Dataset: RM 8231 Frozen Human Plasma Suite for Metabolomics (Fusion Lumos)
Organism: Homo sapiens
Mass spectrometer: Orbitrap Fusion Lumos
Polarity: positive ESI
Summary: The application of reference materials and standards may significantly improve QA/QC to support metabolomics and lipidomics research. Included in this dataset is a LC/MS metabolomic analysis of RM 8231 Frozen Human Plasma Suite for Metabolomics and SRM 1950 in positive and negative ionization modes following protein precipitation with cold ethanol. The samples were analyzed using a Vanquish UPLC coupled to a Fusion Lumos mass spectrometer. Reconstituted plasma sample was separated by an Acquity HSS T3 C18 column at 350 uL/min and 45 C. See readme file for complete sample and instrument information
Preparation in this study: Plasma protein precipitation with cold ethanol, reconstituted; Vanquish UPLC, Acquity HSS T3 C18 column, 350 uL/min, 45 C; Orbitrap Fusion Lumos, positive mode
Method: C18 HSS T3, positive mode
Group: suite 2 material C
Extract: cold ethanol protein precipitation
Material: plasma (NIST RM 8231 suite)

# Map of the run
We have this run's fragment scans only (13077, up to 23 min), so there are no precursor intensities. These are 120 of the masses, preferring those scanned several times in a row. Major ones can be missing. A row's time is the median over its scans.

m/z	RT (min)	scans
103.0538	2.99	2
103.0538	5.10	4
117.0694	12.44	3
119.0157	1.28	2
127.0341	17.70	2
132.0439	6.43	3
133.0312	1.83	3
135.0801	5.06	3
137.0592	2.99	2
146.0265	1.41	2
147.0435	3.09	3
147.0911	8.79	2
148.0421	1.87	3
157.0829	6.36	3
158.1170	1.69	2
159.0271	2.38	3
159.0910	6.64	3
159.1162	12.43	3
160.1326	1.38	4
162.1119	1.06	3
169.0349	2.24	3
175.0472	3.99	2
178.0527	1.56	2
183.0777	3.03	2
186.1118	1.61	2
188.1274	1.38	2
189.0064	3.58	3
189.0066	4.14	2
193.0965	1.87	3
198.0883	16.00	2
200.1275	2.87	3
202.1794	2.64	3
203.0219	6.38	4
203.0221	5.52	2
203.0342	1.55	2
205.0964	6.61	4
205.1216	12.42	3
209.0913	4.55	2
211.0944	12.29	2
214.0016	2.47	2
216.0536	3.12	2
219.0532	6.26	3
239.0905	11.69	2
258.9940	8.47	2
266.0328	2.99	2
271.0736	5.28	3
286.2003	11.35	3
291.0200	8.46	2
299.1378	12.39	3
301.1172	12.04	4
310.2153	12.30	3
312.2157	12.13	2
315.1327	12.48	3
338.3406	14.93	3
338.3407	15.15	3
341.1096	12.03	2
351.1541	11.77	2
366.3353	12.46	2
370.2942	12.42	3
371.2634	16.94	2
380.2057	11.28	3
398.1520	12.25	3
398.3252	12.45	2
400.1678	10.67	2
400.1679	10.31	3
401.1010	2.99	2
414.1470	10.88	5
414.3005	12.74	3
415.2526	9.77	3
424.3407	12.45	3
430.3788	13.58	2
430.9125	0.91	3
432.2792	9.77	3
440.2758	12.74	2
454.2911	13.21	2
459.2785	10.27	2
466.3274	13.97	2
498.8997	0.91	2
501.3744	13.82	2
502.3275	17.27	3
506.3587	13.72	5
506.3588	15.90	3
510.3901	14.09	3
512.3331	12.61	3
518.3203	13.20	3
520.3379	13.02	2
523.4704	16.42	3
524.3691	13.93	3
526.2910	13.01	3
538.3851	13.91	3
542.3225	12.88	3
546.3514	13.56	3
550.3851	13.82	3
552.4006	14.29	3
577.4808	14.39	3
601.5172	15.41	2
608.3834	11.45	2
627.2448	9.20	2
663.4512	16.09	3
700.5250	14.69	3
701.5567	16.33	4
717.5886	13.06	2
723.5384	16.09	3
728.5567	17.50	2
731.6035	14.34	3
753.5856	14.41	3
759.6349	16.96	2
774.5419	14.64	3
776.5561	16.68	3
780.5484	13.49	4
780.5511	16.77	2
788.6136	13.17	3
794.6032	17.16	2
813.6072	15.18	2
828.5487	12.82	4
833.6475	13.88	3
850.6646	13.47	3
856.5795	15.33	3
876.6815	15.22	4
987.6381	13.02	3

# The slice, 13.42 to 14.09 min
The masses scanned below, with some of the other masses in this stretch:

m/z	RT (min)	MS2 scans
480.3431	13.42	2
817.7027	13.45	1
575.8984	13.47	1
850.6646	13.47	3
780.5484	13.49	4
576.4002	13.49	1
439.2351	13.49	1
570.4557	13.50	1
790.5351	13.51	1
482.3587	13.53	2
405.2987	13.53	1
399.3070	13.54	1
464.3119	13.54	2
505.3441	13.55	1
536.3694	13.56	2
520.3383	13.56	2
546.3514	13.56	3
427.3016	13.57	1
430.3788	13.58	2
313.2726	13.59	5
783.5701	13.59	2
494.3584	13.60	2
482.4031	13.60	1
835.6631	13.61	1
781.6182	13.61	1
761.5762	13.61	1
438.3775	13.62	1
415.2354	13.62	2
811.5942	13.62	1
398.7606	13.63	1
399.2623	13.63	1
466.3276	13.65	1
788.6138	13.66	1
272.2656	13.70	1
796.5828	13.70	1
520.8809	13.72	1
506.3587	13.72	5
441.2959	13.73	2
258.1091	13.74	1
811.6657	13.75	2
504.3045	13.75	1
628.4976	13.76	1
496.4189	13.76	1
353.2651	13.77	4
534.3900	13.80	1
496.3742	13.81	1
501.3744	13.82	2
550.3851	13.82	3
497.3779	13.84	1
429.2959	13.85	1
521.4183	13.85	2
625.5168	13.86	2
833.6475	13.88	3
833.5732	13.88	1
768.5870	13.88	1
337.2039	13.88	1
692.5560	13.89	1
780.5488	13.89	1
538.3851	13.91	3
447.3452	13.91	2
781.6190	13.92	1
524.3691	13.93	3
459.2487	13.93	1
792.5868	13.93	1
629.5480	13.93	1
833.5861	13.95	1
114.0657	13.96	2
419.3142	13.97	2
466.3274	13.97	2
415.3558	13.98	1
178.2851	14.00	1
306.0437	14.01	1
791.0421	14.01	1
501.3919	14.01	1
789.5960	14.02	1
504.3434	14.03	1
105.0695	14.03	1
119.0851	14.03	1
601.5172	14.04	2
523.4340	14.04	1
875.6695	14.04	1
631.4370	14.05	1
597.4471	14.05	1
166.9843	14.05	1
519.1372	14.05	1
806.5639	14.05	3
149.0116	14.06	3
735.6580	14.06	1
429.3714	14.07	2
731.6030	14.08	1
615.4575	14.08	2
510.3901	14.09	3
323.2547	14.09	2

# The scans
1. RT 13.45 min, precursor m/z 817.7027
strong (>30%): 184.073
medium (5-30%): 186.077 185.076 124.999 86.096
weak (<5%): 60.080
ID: Tentatively the lipid SM 42:1;O2 (C47H95N2O6P, [M+H]+). The selected precursor is its M+2 isotope peak. (p = 0.54)

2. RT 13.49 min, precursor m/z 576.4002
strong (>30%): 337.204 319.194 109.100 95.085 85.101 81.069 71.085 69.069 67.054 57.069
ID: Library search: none. No confident formula. Small ions: 109.100 C8H13+, 95.085 C7H11+, 85.101 C6H13+, 81.069 C6H9+, 71.085 C5H11+, 69.069 C5H9+, 67.054 C5H7+, 57.069 C4H9+.

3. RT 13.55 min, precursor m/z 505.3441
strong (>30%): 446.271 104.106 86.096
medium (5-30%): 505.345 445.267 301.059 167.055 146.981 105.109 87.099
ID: Tentatively the lipid LPC O-16:0 (C24H52NO6P, [M+Na]+). The selected precursor is its M+1 isotope peak. (p = 0.55)

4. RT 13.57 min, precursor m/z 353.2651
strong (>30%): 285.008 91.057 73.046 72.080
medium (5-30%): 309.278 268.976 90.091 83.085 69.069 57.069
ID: Reads as siloxane background ion. This scan alone may not settle the call. (p = 0.93)

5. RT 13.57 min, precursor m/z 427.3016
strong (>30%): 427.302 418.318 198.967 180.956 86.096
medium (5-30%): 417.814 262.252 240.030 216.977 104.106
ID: Reads as siloxane background ion. This scan alone may not settle the call. (p = 0.93)

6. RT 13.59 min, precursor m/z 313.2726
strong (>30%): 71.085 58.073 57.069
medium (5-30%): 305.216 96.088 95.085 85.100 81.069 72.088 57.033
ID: Likely the lipid MG 16:0 (C19H38O4, [M+H-H2O]+). (p = 0.89).
Fragment ions: 95.085 C7H11+; 85.100 C6H13+; 81.069 C6H9+; 71.085 C5H11+; 57.069 C4H9+; 57.033 C3H5O+

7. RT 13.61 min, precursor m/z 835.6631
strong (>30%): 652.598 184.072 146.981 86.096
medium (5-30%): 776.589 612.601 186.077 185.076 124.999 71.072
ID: C47H93N2NaO6P+; most likely C47H93N2O6P as [M+Na]+. No structure assigned. (p = 0.89).
Fragment ions: 776.589 C44H84NNaO6P+; 612.601 C40H79NNaO+; 146.981 C2H5NaO4P+; 86.096 C5H12N+

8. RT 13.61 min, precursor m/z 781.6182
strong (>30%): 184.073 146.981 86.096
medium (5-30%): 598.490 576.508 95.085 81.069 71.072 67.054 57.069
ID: Ion formula C45H86N2O6P+; adduct and structure open. (p = 0.91).
Fragment ions: 598.490 C35H69NO4P+; 576.508 C33H71NO4P+; 184.073 C5H15NO4P+; 95.085 C7H11+; 86.096 C5H12N+; 81.069 C6H9+; 67.054 C5H7+; 57.069 C4H9+

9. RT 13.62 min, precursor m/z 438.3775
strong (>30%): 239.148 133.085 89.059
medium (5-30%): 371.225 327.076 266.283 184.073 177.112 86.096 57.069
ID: C23H52NO6+; most likely C23H48O6 as [M+NH4]+. No structure assigned. (p = 0.86).
Structure candidates for C23H48O6 [M+NH4]+, most likely first: 2-[2-[2-[2-(2-tridecoxyethoxy)ethoxy]ethoxy]ethoxy]ethanol, CCCCCCCCCCCCCOCCOCCOCCOCCOCCO, p=0.13; CCCCCCCCCCCC(C)OCCOCCOCCOCCOCCO (in silico), p=0.08; CCCCCCCC(CCCCC)OCCOCCOCCOCCOCCO, p=0.03; none of these, p=0.76
Fragment ions: 239.148 C10H23O6+; 57.069 C4H9+

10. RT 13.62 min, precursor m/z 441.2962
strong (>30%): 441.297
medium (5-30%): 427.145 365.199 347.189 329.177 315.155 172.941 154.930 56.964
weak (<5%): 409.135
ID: Tentative composition C26H42NaO4+. This scan alone may not settle the call.

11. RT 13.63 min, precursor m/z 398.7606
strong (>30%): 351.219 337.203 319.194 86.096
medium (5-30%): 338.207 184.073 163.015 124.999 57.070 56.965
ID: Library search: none. No confident formula. Small ions: 86.096 C5H12N+, 57.070 C4H9+.

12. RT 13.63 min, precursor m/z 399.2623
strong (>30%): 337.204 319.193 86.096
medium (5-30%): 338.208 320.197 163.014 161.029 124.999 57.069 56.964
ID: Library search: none. No confident formula. Small ions: 86.096 C5H12N+, 57.069 C4H9+.

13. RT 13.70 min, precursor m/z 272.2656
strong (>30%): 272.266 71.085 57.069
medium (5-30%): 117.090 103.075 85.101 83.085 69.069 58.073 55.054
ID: C17H35O2+; most likely C17H34O2 as [M+H]+. No structure assigned. The selected precursor is its M+1 isotope peak. (p = 0.92)

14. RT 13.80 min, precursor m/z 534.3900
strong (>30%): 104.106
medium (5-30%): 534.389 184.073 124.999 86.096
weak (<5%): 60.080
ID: Likely the lipid LPC O-20:2 (C28H56NO6P, [M+H]+). (p = 0.85).
Fragment ions: 534.389 C28H57NO6P+ (precursor); 184.073 C5H15NO4P+; 124.999 C2H6O4P+; 104.106 C5H14NO+; 86.096 C5H12N+; 60.080 C3H10N+

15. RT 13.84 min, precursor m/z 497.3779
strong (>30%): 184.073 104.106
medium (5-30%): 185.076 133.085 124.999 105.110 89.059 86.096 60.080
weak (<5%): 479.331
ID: Tentatively the lipid LPC O-17:0 (C25H54NO6P, [M+H]+). The selected precursor is its M+1 isotope peak. (p = 0.53)

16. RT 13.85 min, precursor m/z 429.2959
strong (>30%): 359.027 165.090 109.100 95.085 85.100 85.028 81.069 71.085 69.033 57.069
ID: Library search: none. Candidate ion formulas, none certain: C25H42NaO4+ 0.41. Small ions: 165.090 C10H13O2+, 109.100 C8H13+, 95.085 C7H11+, 85.100 C6H13+, 85.028 C4H5O2+, 81.069 C6H9+, 71.085 C5H11+, 69.033 C4H5O+, 57.069 C4H9+.

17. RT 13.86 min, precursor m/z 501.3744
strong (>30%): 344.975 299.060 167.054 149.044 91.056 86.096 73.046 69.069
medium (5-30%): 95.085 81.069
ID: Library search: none. No confident formula. Small ions: 149.044 C5H9O5+, 95.085 C7H11+, 86.096 C5H12N+, 81.069 C6H9+, 69.069 C5H9+. Often a marker: 86.096 (leucine or isoleucine immonium); isomers are possible.

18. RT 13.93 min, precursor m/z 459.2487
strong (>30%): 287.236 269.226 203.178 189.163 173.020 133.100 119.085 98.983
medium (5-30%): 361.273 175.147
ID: Ion formula C23H40O7P+; adduct and structure open. (p = 0.93).
Fragment ions: 203.178 C15H23+; 189.163 C14H21+; 175.147 C13H19+; 173.020 C3H10O6P+; 133.100 C10H13+; 119.085 C9H11+; 98.983 H4O4P+

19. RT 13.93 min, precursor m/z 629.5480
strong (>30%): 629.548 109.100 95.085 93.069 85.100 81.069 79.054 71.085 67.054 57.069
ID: Tentative composition C41H73O4+. (p = 0.74).
Fragment ions: 629.548 C41H73O4+ (precursor); 109.100 C8H13+; 95.085 C7H11+; 93.069 C7H9+; 85.100 C6H13+; 81.069 C6H9+; 79.054 C6H7+; 71.085 C5H11+; 67.054 C5H7+; 57.069 C4H9+

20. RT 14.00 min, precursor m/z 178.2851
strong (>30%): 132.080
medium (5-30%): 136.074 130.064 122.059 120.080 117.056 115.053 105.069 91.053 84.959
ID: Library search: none. No confident formula.

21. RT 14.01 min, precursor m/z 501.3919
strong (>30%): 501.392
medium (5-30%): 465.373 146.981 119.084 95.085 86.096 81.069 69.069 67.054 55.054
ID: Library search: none. No confident formula. Small ions: 119.084 C9H11+, 95.085 C7H11+, 86.096 C5H12N+, 81.069 C6H9+, 69.069 C5H9+, 67.054 C5H7+, 55.054 C4H7+.

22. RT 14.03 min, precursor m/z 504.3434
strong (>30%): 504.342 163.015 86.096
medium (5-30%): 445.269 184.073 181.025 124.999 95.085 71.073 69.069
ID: Tentative composition C26H51NO6P+. (p = 0.84).
Fragment ions: 504.342 C26H51NO6P+ (precursor); 445.269 C23H42O6P+; 184.073 C5H15NO4P+; 181.025 C5H10O5P+; 163.015 C5H8O4P+; 124.999 C2H6O4P+; 95.085 C7H11+; 86.096 C5H12N+; 69.069 C5H9+

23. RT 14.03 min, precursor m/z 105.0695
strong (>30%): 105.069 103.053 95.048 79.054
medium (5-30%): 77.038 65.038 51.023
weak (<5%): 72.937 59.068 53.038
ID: Ion formula C8H9+; adduct and structure open.

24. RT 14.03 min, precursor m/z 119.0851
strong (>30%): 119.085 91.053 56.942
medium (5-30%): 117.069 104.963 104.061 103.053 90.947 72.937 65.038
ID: Tentative composition C9H11+. (p = 0.78).
Fragment ions: 119.085 C9H11+ (precursor); 104.061 C8H8+•; 103.053 C8H7+; 91.053 C7H7+; 65.038 C5H5+

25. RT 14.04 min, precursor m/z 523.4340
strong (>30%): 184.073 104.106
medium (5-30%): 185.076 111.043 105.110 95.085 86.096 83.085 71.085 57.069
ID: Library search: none. No confident formula. Small ions: 111.043 C6H7O2+, 104.106 C5H14NO+, 95.085 C7H11+, 86.096 C5H12N+, 83.085 C6H11+, 71.085 C5H11+, 57.069 C4H9+. Often a marker: 104.106 (choline); isomers are possible.

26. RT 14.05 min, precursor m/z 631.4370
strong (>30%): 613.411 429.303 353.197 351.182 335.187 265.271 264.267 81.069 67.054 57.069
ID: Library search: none. No confident formula. Small ions: 81.069 C6H9+, 67.054 C5H7+, 57.069 C4H9+.

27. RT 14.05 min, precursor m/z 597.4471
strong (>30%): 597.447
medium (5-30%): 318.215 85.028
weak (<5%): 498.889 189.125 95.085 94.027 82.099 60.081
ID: Tentative composition C36H62NaO5+. This scan alone may not settle the call.

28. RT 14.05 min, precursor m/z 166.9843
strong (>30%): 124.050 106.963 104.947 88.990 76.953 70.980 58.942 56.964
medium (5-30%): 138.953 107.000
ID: Reads as inorganic or metal-containing ion. (p = 0.80)

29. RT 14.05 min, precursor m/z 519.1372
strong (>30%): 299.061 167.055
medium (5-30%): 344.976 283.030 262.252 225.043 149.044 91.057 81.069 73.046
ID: Reads as siloxane background ion. (p = 0.95)

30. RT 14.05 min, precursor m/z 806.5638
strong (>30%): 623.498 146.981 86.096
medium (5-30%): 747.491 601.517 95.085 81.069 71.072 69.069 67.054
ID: C44H82NNaO8P+; most likely C44H82NO8P as [M+Na]+. No structure assigned. (p = 0.83).
Fragment ions: 146.981 C2H5NaO4P+; 95.085 C7H11+; 86.096 C5H12N+; 81.069 C6H9+; 69.069 C5H9+; 67.054 C5H7+

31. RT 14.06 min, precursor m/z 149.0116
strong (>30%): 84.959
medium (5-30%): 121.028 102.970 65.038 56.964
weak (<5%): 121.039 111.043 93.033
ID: Reads as calcium adduct ion (CaC3H9O4+). This scan alone may not settle the call. (p = 0.94)

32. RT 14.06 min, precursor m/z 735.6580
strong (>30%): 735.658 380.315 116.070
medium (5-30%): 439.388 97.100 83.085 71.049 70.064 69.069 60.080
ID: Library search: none. Candidate ion formulas, none certain: C45H87N2O5+ 0.80. Assuming C45H87N2O5+: fragments: 116.070 C5H10NO2+, 97.100 C7H13+, 83.085 C6H11+, 71.049 C4H7O+, 70.064 C4H8N+, 69.069 C5H9+, 60.080 C3H10N+.

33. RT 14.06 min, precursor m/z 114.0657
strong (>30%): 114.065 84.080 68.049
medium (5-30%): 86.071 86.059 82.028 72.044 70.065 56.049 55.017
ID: C4H8N3O+; most likely C4H7N3O as [M+H]+. No structure assigned.

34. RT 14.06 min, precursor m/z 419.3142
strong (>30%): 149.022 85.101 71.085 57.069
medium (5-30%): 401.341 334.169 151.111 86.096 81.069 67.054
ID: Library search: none. No confident formula. Small ions: 151.111 C10H15O+, 86.096 C5H12N+, 85.101 C6H13+, 81.069 C6H9+, 71.085 C5H11+, 67.054 C5H7+, 57.069 C4H9+.

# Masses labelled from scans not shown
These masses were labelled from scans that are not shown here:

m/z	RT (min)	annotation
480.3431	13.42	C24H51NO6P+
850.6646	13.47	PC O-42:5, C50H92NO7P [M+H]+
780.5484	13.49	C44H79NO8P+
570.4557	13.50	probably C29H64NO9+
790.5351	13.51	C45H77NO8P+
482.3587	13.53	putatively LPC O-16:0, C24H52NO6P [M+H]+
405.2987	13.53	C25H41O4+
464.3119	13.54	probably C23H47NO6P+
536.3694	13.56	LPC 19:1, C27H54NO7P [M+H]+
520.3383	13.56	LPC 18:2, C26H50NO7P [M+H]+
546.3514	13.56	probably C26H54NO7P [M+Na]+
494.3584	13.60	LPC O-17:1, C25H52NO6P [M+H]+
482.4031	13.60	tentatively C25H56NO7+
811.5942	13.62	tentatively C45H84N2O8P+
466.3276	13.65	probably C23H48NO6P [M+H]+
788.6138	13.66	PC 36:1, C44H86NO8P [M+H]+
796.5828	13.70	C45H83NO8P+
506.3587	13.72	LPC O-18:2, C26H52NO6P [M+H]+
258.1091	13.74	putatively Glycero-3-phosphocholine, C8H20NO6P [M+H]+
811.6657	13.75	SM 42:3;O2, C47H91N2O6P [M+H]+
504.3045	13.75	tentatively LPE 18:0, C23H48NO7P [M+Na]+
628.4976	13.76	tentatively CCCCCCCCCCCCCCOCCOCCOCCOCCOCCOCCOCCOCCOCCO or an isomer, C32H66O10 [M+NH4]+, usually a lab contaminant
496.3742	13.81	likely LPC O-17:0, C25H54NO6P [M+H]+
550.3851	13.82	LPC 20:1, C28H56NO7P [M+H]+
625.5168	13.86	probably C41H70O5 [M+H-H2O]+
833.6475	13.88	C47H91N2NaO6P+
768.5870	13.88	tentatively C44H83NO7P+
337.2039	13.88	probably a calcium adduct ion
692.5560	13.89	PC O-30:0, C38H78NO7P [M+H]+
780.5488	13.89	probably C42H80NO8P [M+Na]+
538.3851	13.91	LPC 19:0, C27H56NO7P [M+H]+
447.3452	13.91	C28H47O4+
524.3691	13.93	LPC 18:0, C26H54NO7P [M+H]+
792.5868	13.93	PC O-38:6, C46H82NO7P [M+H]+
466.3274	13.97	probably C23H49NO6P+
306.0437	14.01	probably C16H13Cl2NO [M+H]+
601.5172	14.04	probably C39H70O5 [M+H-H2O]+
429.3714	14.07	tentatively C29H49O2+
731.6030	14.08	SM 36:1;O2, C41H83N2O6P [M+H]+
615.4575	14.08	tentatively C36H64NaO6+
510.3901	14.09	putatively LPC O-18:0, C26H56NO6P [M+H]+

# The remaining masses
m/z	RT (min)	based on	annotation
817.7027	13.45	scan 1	perhaps an isotope peak of C47H96N2O6P+
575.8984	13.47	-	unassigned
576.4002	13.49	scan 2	unassigned
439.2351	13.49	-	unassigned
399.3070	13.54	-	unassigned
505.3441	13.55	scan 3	perhaps an isotope peak of C24H52NNaO6P+
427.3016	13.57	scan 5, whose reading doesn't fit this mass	unassigned
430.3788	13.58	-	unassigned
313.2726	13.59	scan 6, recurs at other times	likely MG 16:0, C19H38O4 [M+H-H2O]+ (perhaps background, or a peak's tail)
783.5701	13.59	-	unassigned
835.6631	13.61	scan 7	probably C47H93N2O6P [M+Na]+
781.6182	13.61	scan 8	C45H86N2O6P+
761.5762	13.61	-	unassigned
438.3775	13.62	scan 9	probably C23H48O6 [M+NH4]+
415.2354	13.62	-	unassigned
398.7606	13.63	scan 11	unassigned
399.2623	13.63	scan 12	unassigned
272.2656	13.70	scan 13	perhaps an isotope peak of C17H35O2+
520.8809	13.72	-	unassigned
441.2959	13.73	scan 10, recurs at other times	tentatively C26H42NaO4+ (perhaps background, or a peak's tail)
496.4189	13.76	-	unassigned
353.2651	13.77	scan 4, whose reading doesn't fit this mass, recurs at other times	unassigned (perhaps background, or a peak's tail)
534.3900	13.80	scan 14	likely LPC O-20:2, C28H56NO6P [M+H]+
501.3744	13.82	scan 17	unassigned
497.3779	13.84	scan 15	perhaps an isotope peak of C25H55NO6P+
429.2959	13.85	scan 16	unassigned
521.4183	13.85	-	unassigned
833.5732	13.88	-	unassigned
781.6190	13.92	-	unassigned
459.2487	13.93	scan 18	C23H40O7P+
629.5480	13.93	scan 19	tentatively C41H73O4+
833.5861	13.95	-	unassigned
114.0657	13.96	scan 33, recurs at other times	probably C4H7N3O [M+H]+ (perhaps background, or a peak's tail)
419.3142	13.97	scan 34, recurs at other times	unassigned (perhaps background, or a peak's tail)
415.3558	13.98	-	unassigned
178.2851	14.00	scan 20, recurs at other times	unassigned (perhaps background, or a peak's tail)
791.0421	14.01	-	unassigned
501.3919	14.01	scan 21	unassigned
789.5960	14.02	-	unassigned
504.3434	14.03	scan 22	tentatively C26H51NO6P+
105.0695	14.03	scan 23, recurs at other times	probably C8H9+ (perhaps background, or a peak's tail)
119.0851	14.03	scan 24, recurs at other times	tentatively C9H11+ (perhaps background, or a peak's tail)
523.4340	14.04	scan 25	unassigned
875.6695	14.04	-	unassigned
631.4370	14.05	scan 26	unassigned
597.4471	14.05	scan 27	tentatively C36H62NaO5+
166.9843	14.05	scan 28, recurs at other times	probably an inorganic or metal-containing ion (perhaps background, or a peak's tail)
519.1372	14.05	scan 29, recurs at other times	probably a siloxane background ion (perhaps background, or a peak's tail)
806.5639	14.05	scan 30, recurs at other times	probably C44H82NO8P [M+Na]+ (perhaps background, or a peak's tail)
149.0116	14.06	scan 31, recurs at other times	probably a calcium adduct ion (perhaps background, or a peak's tail)
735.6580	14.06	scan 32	unassigned
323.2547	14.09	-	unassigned